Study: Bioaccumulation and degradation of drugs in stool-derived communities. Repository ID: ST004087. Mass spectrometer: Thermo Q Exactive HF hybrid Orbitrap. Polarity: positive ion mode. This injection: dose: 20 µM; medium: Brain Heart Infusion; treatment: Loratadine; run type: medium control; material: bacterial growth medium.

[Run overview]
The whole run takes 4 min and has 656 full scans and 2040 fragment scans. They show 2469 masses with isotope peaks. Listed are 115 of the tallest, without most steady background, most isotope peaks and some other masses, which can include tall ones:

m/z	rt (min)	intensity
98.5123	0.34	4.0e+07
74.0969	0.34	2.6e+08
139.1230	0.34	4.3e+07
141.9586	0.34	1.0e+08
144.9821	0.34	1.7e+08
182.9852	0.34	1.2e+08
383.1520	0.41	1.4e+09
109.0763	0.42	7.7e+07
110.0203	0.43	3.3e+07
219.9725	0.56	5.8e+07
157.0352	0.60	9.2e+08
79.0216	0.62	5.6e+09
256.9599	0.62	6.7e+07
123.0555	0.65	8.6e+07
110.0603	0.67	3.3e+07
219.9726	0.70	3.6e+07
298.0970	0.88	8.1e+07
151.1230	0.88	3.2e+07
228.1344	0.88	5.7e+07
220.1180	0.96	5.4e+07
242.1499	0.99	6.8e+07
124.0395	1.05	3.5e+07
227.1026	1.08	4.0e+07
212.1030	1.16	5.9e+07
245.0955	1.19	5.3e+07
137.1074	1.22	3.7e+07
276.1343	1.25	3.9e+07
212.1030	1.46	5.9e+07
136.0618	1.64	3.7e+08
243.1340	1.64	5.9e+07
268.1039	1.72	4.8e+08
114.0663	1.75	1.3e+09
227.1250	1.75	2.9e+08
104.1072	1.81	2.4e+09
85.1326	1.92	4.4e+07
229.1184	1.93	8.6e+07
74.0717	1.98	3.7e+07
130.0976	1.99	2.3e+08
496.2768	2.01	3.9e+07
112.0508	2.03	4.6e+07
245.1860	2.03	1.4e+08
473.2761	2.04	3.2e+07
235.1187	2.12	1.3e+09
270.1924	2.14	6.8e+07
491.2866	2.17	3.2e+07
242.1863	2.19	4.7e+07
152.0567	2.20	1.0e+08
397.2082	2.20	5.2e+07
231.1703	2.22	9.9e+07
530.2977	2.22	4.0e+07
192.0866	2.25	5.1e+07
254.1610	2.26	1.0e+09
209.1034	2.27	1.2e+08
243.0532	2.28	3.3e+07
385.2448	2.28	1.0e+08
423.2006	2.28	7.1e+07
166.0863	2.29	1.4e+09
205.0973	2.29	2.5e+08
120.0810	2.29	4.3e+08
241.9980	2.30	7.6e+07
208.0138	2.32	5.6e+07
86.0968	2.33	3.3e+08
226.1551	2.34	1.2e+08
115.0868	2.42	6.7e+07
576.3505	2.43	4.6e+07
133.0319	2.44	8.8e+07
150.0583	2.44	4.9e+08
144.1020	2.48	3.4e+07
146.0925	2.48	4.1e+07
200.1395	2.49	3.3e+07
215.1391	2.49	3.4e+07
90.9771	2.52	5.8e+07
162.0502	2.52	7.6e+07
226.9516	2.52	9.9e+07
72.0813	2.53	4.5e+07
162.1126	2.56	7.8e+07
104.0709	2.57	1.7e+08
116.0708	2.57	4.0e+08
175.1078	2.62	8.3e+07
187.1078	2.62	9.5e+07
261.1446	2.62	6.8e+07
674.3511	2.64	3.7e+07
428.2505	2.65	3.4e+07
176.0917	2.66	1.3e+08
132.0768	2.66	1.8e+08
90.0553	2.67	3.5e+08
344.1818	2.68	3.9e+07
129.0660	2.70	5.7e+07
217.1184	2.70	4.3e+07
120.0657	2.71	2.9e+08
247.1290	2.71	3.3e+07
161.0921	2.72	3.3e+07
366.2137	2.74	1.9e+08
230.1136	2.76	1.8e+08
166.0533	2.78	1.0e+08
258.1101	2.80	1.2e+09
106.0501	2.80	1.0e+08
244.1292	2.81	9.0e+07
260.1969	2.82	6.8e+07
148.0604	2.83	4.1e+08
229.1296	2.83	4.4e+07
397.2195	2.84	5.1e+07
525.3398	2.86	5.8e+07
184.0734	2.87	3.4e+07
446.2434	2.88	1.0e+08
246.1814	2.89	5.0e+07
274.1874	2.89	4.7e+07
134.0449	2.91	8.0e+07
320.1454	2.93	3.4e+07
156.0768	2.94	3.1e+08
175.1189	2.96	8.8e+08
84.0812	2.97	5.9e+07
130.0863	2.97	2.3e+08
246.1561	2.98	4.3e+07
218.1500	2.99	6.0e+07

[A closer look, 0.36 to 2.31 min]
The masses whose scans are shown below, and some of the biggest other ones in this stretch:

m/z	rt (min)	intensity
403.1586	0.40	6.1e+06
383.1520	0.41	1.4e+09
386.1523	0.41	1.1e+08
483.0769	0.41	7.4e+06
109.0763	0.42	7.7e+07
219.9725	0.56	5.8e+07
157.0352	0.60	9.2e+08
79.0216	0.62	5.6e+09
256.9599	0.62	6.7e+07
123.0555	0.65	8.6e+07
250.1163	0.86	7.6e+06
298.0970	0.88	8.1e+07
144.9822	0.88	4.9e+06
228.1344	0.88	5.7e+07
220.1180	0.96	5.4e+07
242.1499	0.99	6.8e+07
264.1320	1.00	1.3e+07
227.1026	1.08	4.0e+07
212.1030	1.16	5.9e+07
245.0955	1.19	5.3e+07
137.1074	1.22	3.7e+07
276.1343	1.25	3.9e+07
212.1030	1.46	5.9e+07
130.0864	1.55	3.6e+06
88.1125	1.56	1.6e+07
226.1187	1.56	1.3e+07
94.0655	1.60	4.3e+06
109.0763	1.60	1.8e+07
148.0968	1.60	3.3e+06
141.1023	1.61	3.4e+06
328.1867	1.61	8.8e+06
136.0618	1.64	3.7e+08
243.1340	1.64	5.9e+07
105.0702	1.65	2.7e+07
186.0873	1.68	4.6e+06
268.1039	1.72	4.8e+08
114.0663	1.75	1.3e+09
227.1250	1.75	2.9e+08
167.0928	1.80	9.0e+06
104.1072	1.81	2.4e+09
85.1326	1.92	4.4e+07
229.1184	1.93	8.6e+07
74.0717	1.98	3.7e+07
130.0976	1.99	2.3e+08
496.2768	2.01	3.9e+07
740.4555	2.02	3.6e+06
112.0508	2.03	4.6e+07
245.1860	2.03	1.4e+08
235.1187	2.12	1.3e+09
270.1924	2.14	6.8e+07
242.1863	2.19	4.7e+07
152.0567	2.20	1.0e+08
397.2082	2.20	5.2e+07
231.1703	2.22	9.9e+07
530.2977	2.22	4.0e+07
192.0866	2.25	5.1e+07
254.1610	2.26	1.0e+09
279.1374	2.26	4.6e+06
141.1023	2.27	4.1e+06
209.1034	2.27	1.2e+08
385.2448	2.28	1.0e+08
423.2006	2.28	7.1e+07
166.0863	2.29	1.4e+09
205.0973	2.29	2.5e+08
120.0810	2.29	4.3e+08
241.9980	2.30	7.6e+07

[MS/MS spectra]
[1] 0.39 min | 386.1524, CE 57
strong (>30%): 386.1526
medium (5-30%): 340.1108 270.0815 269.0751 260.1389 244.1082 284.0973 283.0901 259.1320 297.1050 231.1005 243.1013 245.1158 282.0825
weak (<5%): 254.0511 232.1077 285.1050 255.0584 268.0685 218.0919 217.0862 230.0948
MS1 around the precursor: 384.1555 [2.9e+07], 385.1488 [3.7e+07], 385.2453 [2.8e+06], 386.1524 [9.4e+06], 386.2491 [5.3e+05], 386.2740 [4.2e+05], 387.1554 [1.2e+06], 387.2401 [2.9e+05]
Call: Losses from the precursor: C2H6O to 340.1108. Formula: undetermined. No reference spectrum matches.

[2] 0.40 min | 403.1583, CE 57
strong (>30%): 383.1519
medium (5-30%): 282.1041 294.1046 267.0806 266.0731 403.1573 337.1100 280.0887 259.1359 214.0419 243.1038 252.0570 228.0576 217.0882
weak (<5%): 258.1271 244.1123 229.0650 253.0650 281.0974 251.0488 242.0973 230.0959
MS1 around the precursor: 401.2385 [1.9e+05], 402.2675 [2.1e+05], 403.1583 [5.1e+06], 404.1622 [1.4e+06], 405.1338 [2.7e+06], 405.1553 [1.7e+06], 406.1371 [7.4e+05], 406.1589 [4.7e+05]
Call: C22H25ClFN2O2+; most likely C22H24ClFN2O2 as [M+H]+. No structure assigned.

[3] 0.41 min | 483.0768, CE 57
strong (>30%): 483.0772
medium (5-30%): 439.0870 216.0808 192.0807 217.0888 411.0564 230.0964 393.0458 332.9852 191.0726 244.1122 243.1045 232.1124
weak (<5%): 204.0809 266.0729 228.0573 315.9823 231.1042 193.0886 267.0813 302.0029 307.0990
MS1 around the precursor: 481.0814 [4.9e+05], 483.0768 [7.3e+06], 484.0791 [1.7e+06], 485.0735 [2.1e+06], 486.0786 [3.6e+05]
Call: Losses from the precursor: CO2 to 439.0870. Formula: undetermined. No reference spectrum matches.

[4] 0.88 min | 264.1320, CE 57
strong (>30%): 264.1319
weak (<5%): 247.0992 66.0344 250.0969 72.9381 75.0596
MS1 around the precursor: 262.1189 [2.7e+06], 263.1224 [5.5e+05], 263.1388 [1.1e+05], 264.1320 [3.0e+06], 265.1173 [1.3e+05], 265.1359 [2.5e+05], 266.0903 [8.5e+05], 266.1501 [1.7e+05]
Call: Composition C11H19N3NaO3+; not identified further. This ion alone may not settle the call.

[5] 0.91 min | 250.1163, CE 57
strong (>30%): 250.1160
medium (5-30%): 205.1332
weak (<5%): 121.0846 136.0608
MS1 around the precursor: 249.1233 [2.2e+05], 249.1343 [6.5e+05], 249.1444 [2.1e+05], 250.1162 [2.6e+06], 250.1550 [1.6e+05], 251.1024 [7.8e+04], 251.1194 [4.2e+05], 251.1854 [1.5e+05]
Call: Composition C10H17N3NaO3+; not identified further. This ion alone may not settle the call.

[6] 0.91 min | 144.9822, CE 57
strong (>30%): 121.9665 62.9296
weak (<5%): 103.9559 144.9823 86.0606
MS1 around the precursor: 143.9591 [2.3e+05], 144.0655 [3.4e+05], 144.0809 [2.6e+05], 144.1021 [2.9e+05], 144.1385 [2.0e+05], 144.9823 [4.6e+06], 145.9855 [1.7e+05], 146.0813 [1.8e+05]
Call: Likely inorganic or metal-containing ion.

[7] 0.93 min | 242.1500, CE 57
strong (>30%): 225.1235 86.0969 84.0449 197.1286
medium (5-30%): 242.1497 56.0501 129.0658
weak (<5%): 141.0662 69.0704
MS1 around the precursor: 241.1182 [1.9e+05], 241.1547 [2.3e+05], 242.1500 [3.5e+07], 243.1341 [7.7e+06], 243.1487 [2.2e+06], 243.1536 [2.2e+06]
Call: [M+H]+ of C11H19N3O3; a weak lead is CC(C)CC1NC(=O)C(CCC(N)=O)NC1=O or something close to it.
Annotated peaks:
  56.0501 C3H6N+
  84.0449 C4H6NO+
  86.0969 C5H12N+
  129.0658 C5H9N2O2+
  197.1286 C10H17N2O2+ (loss of CH3NO)
  225.1235 C11H17N2O3+ (loss of NH3)
  242.1497 precursor

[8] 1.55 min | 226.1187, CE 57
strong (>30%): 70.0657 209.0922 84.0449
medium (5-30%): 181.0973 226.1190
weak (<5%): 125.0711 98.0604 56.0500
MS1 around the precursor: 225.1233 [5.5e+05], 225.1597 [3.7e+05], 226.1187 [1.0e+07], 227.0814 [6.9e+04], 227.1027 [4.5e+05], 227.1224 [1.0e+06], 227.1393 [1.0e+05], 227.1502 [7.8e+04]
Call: C10H16N3O3+; most likely C10H15N3O3 as [M+H]+. No structure assigned. Class: Carboxylic acids and derivatives.
Chance of each structure for C10H15N3O3 [M+H]+:
  NC(=O)CCC1NC(=O)C2CCCN2C1=O (in silico) 0.20
  NC(=O)C1CCC(=O)N2CCCC2C(=O)N1 0.04
  NC(=O)C1CCCN1C(=O)C1CCC(=O)N1 0.03
  not listed 0.73
Annotated peaks:
  70.0657 C4H8N+
  84.0449 C4H6NO+
  125.0711 C6H9N2O+
  181.0973 C9H13N2O2+ (loss of CH3NO)
  209.0922 C10H13N2O3+ (loss of NH3)
  226.1190 precursor

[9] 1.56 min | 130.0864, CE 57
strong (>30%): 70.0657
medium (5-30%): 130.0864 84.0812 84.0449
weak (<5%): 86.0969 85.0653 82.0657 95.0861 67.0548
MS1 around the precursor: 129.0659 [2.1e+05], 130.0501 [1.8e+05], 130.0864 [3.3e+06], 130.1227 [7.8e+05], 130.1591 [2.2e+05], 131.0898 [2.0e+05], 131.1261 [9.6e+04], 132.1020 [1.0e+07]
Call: Composition C6H12NO2+; not identified further.
Chance of each structure for C6H11NO2 [M+H]+:
  O=C(O)CC1CCCN1 0.11
  not listed 0.89
Annotated peaks:
  70.0657 C4H8N+ (loss of C2H4O2)
  84.0449 C4H6NO+ (loss of C2H6O)
  84.0812 C5H10N+ (loss of CH2O2)
  85.0653 C5H9O+ (loss of CH3NO)
  86.0969 C5H12N+ (loss of CO2)
  130.0864 precursor

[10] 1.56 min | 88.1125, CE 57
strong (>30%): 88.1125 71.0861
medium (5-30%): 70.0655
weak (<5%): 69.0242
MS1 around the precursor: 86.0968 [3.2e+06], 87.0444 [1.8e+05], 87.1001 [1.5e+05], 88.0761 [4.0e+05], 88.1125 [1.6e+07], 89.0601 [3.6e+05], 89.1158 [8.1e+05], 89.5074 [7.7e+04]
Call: Composition C5H14N+; not identified further. Class: Organonitrogen compounds.
Annotated peaks:
  71.0861 C5H11+ (loss of NH3)
  88.1125 precursor

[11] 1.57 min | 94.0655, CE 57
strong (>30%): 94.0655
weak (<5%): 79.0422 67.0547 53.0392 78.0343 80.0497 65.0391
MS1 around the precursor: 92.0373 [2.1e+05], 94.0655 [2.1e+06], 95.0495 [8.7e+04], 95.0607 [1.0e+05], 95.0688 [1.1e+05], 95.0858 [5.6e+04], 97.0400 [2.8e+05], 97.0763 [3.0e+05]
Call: Composition C6H8N+; not identified further. Class: Pyridines and derivatives.
Annotated peaks:
  53.0392 C4H5+ (loss of C2H3N)
  65.0391 C5H5+ (loss of CH3N)
  67.0547 C5H7+ (loss of HCN)
  78.0343 C5H4N+ (loss of CH4)
  79.0422 C5H5N+•
  80.0497 C5H6N+ (loss of CH2)
  94.0655 precursor

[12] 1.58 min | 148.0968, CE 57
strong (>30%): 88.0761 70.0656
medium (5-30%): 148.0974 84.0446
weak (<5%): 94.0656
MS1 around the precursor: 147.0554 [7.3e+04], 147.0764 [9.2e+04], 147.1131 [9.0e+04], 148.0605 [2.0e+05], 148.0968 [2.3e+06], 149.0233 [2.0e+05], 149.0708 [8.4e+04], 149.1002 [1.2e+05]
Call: Composition C6H14NO3+; not identified further. Class: Carboxylic acids and derivatives.
Annotated peaks:
  70.0656 C4H8N+ (loss of C2H6O3)
  84.0446 C4H6NO+
  88.0761 C4H10NO+ (loss of C2H4O2)
  148.0974 precursor

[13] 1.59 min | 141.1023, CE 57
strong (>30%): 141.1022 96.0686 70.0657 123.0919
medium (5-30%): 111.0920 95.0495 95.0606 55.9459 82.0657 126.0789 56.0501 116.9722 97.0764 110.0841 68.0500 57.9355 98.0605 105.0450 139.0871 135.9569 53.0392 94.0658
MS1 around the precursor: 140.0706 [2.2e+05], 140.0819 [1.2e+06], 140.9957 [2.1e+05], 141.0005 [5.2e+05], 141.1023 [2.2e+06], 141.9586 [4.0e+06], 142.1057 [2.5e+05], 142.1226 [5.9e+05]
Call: Composition C7H13N2O+; not identified further. Possibly formed in the source.
Annotated peaks:
  53.0392 C4H5+ (loss of C3H8N2O)
  56.0501 C3H6N+ (loss of C4H7NO)
  68.0500 C4H6N+ (loss of C3H7NO)
  70.0657 C4H8N+ (loss of C3H5NO)
  82.0657 C5H8N+ (loss of C2H5NO)
  94.0658 C6H8N+ (loss of CH5NO)
  95.0495 C6H7O+ (loss of CH6N2)
  95.0606 C5H7N2+ (loss of C2H6O)
  97.0764 C5H9N2+ (loss of C2H4O)
  98.0605 C5H8NO+ (loss of C2H5N)
  111.0920 C6H11N2+ (loss of CH2O)
  123.0919 C7H11N2+ (loss of H2O)
  141.1022 precursor

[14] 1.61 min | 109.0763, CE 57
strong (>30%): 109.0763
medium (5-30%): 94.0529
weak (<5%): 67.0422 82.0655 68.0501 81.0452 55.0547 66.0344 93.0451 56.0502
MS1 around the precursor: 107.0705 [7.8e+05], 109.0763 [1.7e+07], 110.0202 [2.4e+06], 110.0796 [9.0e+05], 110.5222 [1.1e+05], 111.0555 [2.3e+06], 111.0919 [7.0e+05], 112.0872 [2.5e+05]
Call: Composition C6H9N2+; not identified further. Class: Diazines.
Annotated peaks:
  55.0547 C4H7+ (loss of C2H2N2)
  56.0502 C3H6N+ (loss of C3H3N)
  66.0344 C4H4N+ (loss of C2H5N)
  68.0501 C4H6N+ (loss of C2H3N)
  81.0452 C4H5N2+ (loss of C2H4)
  82.0655 C5H8N+ (loss of HCN)
  93.0451 C5H5N2+ (loss of CH4)
  94.0529 C5H6N2+•
  109.0763 precursor

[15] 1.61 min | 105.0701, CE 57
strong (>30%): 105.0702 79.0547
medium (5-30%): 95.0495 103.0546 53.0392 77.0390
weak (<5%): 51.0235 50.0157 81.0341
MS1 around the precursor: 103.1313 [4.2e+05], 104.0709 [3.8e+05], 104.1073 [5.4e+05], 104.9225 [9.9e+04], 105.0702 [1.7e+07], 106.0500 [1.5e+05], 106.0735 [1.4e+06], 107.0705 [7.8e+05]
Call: Composition C8H9+; not identified further.
Annotated peaks:
  51.0235 C4H3+ (loss of C4H6)
  53.0392 C4H5+ (loss of C4H4)
  77.0390 C6H5+ (loss of C2H4)
  79.0547 C6H7+ (loss of C2H2)
  105.0702 precursor

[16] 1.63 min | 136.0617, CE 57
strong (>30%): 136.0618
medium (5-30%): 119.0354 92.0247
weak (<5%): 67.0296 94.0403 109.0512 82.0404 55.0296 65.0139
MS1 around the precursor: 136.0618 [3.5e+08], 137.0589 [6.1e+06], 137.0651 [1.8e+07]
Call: Composition C5H6N5+; not identified further. Class: Imidazopyrimidines.
Annotated peaks:
  67.0296 C3H3N2+ (loss of C2H3N3)
  82.0404 C3H4N3+ (loss of C2H2N2)
  92.0247 C4H2N3+ (loss of CH4N2)
  94.0403 C4H4N3+ (loss of CH2N2)
  109.0512 C4H5N4+ (loss of HCN)
  119.0354 C5H3N4+ (loss of NH3)
  136.0618 precursor

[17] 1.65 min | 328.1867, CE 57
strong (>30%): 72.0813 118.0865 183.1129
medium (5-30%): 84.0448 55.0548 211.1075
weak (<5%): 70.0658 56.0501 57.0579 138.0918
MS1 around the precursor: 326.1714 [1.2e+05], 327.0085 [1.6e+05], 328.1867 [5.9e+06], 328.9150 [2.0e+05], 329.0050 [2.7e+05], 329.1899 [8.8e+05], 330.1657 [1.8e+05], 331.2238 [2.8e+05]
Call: C15H26N3O5+; most likely C15H25N3O5 as [M+H]+. No structure assigned.
Chance of each structure:
  CC(C)C(NC(=O)C(NC(=O)C1CCC(=O)N1)C(C)C)C(=O)O as [M+H]+ (in silico) 0.19
  Glu-Val-Val, CC(C)C(NC(=O)C(NC(=O)C(N)CCC(=O)O)C(C)C)C(=O)O as [M+H-H2O]+ 0.11
  not listed 0.70
Annotated peaks:
  55.0548 C4H7+
  70.0658 C4H8N+
  72.0813 C4H10N+
  84.0448 C4H6NO+
  118.0865 C5H12NO2+
  183.1129 C9H15N2O2+
  211.1075 C10H15N2O3+

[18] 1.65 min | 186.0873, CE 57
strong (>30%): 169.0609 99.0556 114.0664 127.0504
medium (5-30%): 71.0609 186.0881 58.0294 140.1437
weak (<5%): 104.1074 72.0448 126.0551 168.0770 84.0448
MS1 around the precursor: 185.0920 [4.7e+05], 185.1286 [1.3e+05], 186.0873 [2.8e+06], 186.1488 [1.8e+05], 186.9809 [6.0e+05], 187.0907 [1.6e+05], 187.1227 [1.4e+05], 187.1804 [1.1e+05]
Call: Composition C7H12N3O3+; not identified further.
Chance of each structure for C7H11N3O3 [M+H]+:
  2-(5-methyl-3,6-dioxopiperazin-2-yl)acetamide, CC1NC(=O)C(CC(N)=O)NC1=O 0.30
  not listed 0.70
Annotated peaks:
  58.0294 C2H4NO+
  71.0609 C3H7N2+
  99.0556 C4H7N2O+ (loss of C3H5NO2)
  114.0664 C4H8N3O+ (loss of C3H4O2)
  127.0504 C5H7N2O2+ (loss of C2H5NO)
  169.0609 C7H9N2O3+ (loss of NH3)
  186.0881 precursor

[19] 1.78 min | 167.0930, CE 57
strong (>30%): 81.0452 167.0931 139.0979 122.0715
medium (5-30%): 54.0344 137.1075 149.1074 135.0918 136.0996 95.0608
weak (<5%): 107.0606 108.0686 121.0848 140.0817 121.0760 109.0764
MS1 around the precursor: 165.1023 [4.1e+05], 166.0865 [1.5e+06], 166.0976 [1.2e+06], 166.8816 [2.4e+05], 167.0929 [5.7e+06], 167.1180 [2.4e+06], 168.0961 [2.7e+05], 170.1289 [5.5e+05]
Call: [M+H]+ of C7H10N4O; best candidate, uncertain: 4-amino-5-formamidomethyl-2-methylpyrimidine, Cc1ncc(CNC=O)c(N)n1.
Chance of each structure for C7H10N4O [M+H]+:
  4-amino-5-formamidomethyl-2-methylpyrimidine, Cc1ncc(CNC=O)c(N)n1 0.65
  not listed 0.35
Annotated peaks:
  54.0344 C3H4N+
  81.0452 C4H5N2+ (loss of C3H6N2O)
  95.0608 C5H7N2+ (loss of C2H4N2O)
  107.0606 C6H7N2+ (loss of CH4N2O)
  122.0715 C6H8N3+ (loss of CH3NO)
  139.0979 C6H11N4+ (loss of CO)
  167.0931 precursor

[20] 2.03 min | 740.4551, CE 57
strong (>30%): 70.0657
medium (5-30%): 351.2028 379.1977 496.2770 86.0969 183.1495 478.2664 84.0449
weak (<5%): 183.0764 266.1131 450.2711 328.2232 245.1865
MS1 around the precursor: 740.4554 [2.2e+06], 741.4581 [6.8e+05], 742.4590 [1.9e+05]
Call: Low-mass fragments fit 86.0969 C5H12N+, 84.0449 C4H6NO+, 70.0657 C4H8N+. Commonly read as 70.0657 (proline immonium), though other structures fit. Formula: undetermined. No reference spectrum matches.

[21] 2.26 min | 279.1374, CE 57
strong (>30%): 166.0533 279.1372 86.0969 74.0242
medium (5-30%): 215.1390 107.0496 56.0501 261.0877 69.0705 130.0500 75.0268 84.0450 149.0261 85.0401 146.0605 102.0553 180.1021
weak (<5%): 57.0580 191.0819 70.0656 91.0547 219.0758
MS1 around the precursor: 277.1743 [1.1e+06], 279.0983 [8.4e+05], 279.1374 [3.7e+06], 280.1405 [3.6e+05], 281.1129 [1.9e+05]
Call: C11H23N2O4S+; most likely C11H22N2O4S as [M+H]+. No structure assigned. Class: Carboxylic acids and derivatives.
Chance of each structure for C11H22N2O4S [M+H]+:
  Ile-Met(O), CCC(C)C(N)C(=O)NC(CC[S+](C)[O-])C(=O)O 0.32
  CC(C)CC(N)C(=O)NC(CCS(C)=O)C(=O)O 0.09
  not listed 0.59
Annotated peaks:
  56.0501 C3H6N+
  69.0705 C5H9+
  74.0242 C2H4NO2+
  84.0450 C4H6NO+
  85.0401 C3H5N2O+
  86.0969 C5H12N+
  102.0553 C4H8NO2+
  107.0496 C7H7O+
  130.0500 C5H8NO3+
  146.0605 C9H8NO+
  166.0533 C5H12NO3S+
  180.1021 C10H14NO2+
  215.1390 C10H19N2O3+ (loss of CH4OS)
  279.1372 precursor

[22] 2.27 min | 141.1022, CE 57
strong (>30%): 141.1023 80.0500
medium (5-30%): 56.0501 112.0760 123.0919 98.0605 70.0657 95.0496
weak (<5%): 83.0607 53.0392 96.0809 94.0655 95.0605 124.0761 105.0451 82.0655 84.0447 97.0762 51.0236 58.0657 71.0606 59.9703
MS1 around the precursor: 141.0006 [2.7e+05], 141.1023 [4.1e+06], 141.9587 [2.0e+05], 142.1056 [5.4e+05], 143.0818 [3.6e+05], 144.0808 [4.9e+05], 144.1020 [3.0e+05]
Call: Composition C7H13N2O+; not identified further.
Annotated peaks:
  53.0392 C4H5+ (loss of C3H8N2O)
  56.0501 C3H6N+ (loss of C4H7NO)
  70.0657 C4H8N+ (loss of C3H5NO)
  80.0500 C5H6N+ (loss of C2H7NO)
  83.0607 C4H7N2+ (loss of C3H6O)
  94.0655 C6H8N+ (loss of CH5NO)
  95.0496 C6H7O+ (loss of CH6N2)
  95.0605 C5H7N2+ (loss of C2H6O)
  96.0809 C6H10N+ (loss of CH3NO)
  98.0605 C5H8NO+ (loss of C2H5N)
  112.0760 C6H10NO+ (loss of CH3N)
  123.0919 C7H11N2+ (loss of H2O)
  124.0761 C7H10NO+ (loss of NH3)
  141.1023 precursor

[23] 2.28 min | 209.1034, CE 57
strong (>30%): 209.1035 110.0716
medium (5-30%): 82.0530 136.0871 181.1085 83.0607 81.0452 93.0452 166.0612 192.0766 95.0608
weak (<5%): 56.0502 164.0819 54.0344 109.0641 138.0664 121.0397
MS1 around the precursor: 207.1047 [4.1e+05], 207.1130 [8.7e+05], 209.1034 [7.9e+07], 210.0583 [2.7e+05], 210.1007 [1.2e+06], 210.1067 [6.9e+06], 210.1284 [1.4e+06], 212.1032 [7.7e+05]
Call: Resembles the [M+H]+ spectrum of Cyclo(his-pro) (O=C1NC(Cc2cnc[nH]2)C(=O)N2CCCC12, m/z 235.1190); the precursor differs by -C2H2. Formula C9H12N4O2, [M+H]+. Likely change: C2H2 fewer. Treat the relationship as a lead only.
Annotated peaks:
  54.0344 C3H4N+
  56.0502 C3H6N+
  81.0452 C4H5N2+
  83.0607 C4H7N2+
  93.0452 C5H5N2+
  95.0608 C5H7N2+
  110.0716 C5H8N3+ (loss of C4H5NO2)
  121.0397 C6H5N2O+ (loss of C3H8N2O)
  136.0871 C7H10N3+ (loss of C2H3NO2)
  138.0664 C6H8N3O+ (loss of C3H5NO)
  164.0819 C8H10N3O+ (loss of CH3NO)
  166.0612 C7H8N3O2+ (loss of C2H5N)
  181.1085 C8H13N4O+ (loss of CO)
  209.1035 precursor

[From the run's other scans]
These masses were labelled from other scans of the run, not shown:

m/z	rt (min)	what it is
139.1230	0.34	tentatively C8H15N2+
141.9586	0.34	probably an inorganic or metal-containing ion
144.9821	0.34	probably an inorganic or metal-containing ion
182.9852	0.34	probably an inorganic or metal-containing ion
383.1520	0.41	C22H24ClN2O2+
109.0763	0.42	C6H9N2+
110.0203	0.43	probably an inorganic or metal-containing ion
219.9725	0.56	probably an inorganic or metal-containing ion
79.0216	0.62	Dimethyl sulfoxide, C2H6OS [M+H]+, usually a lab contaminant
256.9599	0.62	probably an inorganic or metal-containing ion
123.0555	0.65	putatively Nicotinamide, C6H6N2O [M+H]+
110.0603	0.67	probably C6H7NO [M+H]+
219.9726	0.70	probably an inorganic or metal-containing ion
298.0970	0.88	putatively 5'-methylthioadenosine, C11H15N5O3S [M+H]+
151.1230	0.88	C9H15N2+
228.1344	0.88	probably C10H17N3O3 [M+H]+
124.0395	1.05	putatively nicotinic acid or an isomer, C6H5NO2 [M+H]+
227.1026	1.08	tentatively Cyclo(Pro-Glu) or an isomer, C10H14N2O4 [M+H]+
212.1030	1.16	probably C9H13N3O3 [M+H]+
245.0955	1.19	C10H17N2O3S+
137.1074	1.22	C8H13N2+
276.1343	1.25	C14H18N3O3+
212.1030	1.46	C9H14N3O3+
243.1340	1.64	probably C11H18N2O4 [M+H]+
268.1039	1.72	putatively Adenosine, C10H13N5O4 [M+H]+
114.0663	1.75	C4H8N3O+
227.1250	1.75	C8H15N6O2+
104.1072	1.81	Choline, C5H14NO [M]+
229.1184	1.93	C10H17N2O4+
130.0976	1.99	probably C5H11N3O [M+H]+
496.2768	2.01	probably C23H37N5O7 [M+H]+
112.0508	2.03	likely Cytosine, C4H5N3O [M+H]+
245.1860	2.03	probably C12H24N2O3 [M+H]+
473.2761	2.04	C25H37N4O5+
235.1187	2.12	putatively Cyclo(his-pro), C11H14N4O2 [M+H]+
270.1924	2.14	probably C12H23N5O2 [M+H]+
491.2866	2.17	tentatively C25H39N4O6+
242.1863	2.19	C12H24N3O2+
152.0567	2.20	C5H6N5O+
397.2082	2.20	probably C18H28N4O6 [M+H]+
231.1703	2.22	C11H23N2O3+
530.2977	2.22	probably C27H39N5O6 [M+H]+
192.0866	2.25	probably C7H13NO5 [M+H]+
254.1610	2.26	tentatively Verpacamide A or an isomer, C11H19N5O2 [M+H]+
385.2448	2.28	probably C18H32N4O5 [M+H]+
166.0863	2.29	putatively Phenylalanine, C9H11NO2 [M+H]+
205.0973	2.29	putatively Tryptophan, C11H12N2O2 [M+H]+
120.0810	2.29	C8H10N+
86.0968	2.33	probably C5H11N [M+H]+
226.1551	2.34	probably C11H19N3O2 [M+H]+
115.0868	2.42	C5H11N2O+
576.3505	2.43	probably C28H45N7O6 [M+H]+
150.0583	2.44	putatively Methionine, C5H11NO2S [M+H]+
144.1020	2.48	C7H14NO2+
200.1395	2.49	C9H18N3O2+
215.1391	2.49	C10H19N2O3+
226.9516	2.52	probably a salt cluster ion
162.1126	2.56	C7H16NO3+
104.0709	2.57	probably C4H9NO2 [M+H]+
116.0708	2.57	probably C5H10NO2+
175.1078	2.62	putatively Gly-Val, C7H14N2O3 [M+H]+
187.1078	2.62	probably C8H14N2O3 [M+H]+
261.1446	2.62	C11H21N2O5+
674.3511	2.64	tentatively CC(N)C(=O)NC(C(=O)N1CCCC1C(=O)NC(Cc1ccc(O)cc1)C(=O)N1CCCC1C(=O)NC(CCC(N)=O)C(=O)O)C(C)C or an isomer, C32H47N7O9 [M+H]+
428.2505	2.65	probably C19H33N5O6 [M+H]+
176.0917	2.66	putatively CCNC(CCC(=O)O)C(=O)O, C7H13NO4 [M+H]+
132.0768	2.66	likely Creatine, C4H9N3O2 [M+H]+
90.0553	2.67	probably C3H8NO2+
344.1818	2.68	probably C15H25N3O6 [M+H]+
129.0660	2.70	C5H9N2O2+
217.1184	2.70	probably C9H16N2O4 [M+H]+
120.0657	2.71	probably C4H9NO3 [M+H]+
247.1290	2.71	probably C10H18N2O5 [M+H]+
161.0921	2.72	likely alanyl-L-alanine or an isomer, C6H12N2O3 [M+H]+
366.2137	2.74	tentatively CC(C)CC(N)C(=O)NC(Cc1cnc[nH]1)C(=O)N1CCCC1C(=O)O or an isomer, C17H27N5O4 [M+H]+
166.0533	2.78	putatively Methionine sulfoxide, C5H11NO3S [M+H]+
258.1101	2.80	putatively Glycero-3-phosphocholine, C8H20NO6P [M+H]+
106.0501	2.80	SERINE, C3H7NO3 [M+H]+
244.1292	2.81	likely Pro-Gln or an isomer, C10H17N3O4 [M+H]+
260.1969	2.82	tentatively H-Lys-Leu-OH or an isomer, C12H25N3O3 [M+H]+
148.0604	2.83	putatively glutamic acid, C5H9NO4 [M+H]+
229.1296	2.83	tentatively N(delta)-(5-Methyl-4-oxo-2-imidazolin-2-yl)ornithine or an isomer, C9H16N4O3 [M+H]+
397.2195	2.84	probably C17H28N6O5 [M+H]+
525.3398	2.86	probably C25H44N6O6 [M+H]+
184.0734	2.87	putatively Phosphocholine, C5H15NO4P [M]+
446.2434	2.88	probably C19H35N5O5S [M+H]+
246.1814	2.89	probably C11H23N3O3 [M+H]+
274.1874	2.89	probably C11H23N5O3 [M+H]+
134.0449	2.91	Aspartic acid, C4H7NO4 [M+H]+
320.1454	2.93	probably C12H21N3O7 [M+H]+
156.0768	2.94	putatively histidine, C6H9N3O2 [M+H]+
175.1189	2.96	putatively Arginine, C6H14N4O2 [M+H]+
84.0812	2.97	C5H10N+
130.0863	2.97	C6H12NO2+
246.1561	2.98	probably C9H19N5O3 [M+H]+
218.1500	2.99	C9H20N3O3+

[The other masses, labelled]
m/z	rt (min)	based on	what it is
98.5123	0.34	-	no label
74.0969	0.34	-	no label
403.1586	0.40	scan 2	probably C22H24ClFN2O2 [M+H]+
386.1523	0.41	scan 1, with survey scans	probably an isotope peak of 383.1520
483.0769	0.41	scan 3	no label
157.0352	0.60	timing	probably [2M+H]+ of the molecule that gives 79.0216 (Dimethyl sulfoxide), usually a lab contaminant
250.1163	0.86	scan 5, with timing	probably [M+Na]+ of the molecule that gives 228.1344 (C10H17N3O3)
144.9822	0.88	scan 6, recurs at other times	probably an inorganic or metal-containing ion (perhaps background, or a peak's tail)
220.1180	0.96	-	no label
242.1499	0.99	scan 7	tentatively CC(C)CC1NC(=O)C(CCC(N)=O)NC1=O or an isomer, C11H19N3O3 [M+H]+
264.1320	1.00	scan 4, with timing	probably [M+Na]+ of the molecule that gives 242.1499 (tentatively CC(C)CC1NC(=O)C(CCC(N)=O)NC1=O or an isomer)
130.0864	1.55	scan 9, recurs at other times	C6H12NO2+ (perhaps background, or a peak's tail)
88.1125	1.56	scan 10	C5H14N+
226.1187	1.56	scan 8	probably C10H15N3O3 [M+H]+
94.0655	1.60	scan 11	C6H8N+
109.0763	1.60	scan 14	C6H9N2+
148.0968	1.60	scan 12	C6H14NO3+
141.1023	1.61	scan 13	C7H13N2O+
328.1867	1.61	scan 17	probably C15H25N3O5 [M+H]+
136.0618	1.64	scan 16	C5H6N5+
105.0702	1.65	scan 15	C8H9+
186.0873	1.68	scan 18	C7H12N3O3+
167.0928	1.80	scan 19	tentatively 4-amino-5-formamidomethyl-2-methylpyrimidine, C7H10N4O [M+H]+
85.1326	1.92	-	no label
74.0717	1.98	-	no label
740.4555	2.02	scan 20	no label
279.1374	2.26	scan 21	probably C11H22N2O4S [M+H]+
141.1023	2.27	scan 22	C7H13N2O+
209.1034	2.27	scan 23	probably C9H12N4O2 [M+H]+
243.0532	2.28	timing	probably [M+K]+ of the molecule that gives 205.0973 (putatively Tryptophan)
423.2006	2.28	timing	probably [M+K]+ of the molecule that gives 385.2448 (C18H32N4O5)
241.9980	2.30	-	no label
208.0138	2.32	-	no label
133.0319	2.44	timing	probably [M+H-NH3]+ of the molecule that gives 150.0583 (putatively Methionine)
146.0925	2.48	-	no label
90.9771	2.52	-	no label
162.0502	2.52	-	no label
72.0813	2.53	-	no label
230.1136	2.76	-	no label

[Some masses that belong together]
- At 0.62 min, 2 masses probably come from one molecule, Dimethyl sulfoxide (C2H6OS), usually a lab contaminant: 79.0216 [M+H]+ and 157.0352 [2M+H]+.
- At 0.88 min, 2 masses probably come from one molecule, C10H17N3O3: 228.1344 [M+H]+ and 250.1163 [M+Na]+.
- At 0.99 min, 2 masses probably come from one molecule, tentatively CC(C)CC1NC(=O)C(CCC(N)=O)NC1=O or an isomer (C11H19N3O3): 242.1499 [M+H]+ and 264.1320 [M+Na]+.
- At 2.28 min, 2 masses probably come from one molecule, C18H32N4O5: 385.2448 [M+H]+ and 423.2006 [M+K]+.
- At 2.29 min, 2 masses probably come from one molecule, putatively Tryptophan (C11H12N2O2): 205.0973 [M+H]+ and 243.0532 [M+K]+.
- At 2.44 min, 2 masses probably come from one molecule, putatively Methionine (C5H11NO2S): 150.0583 [M+H]+ and 133.0319 [M+H-NH3]+.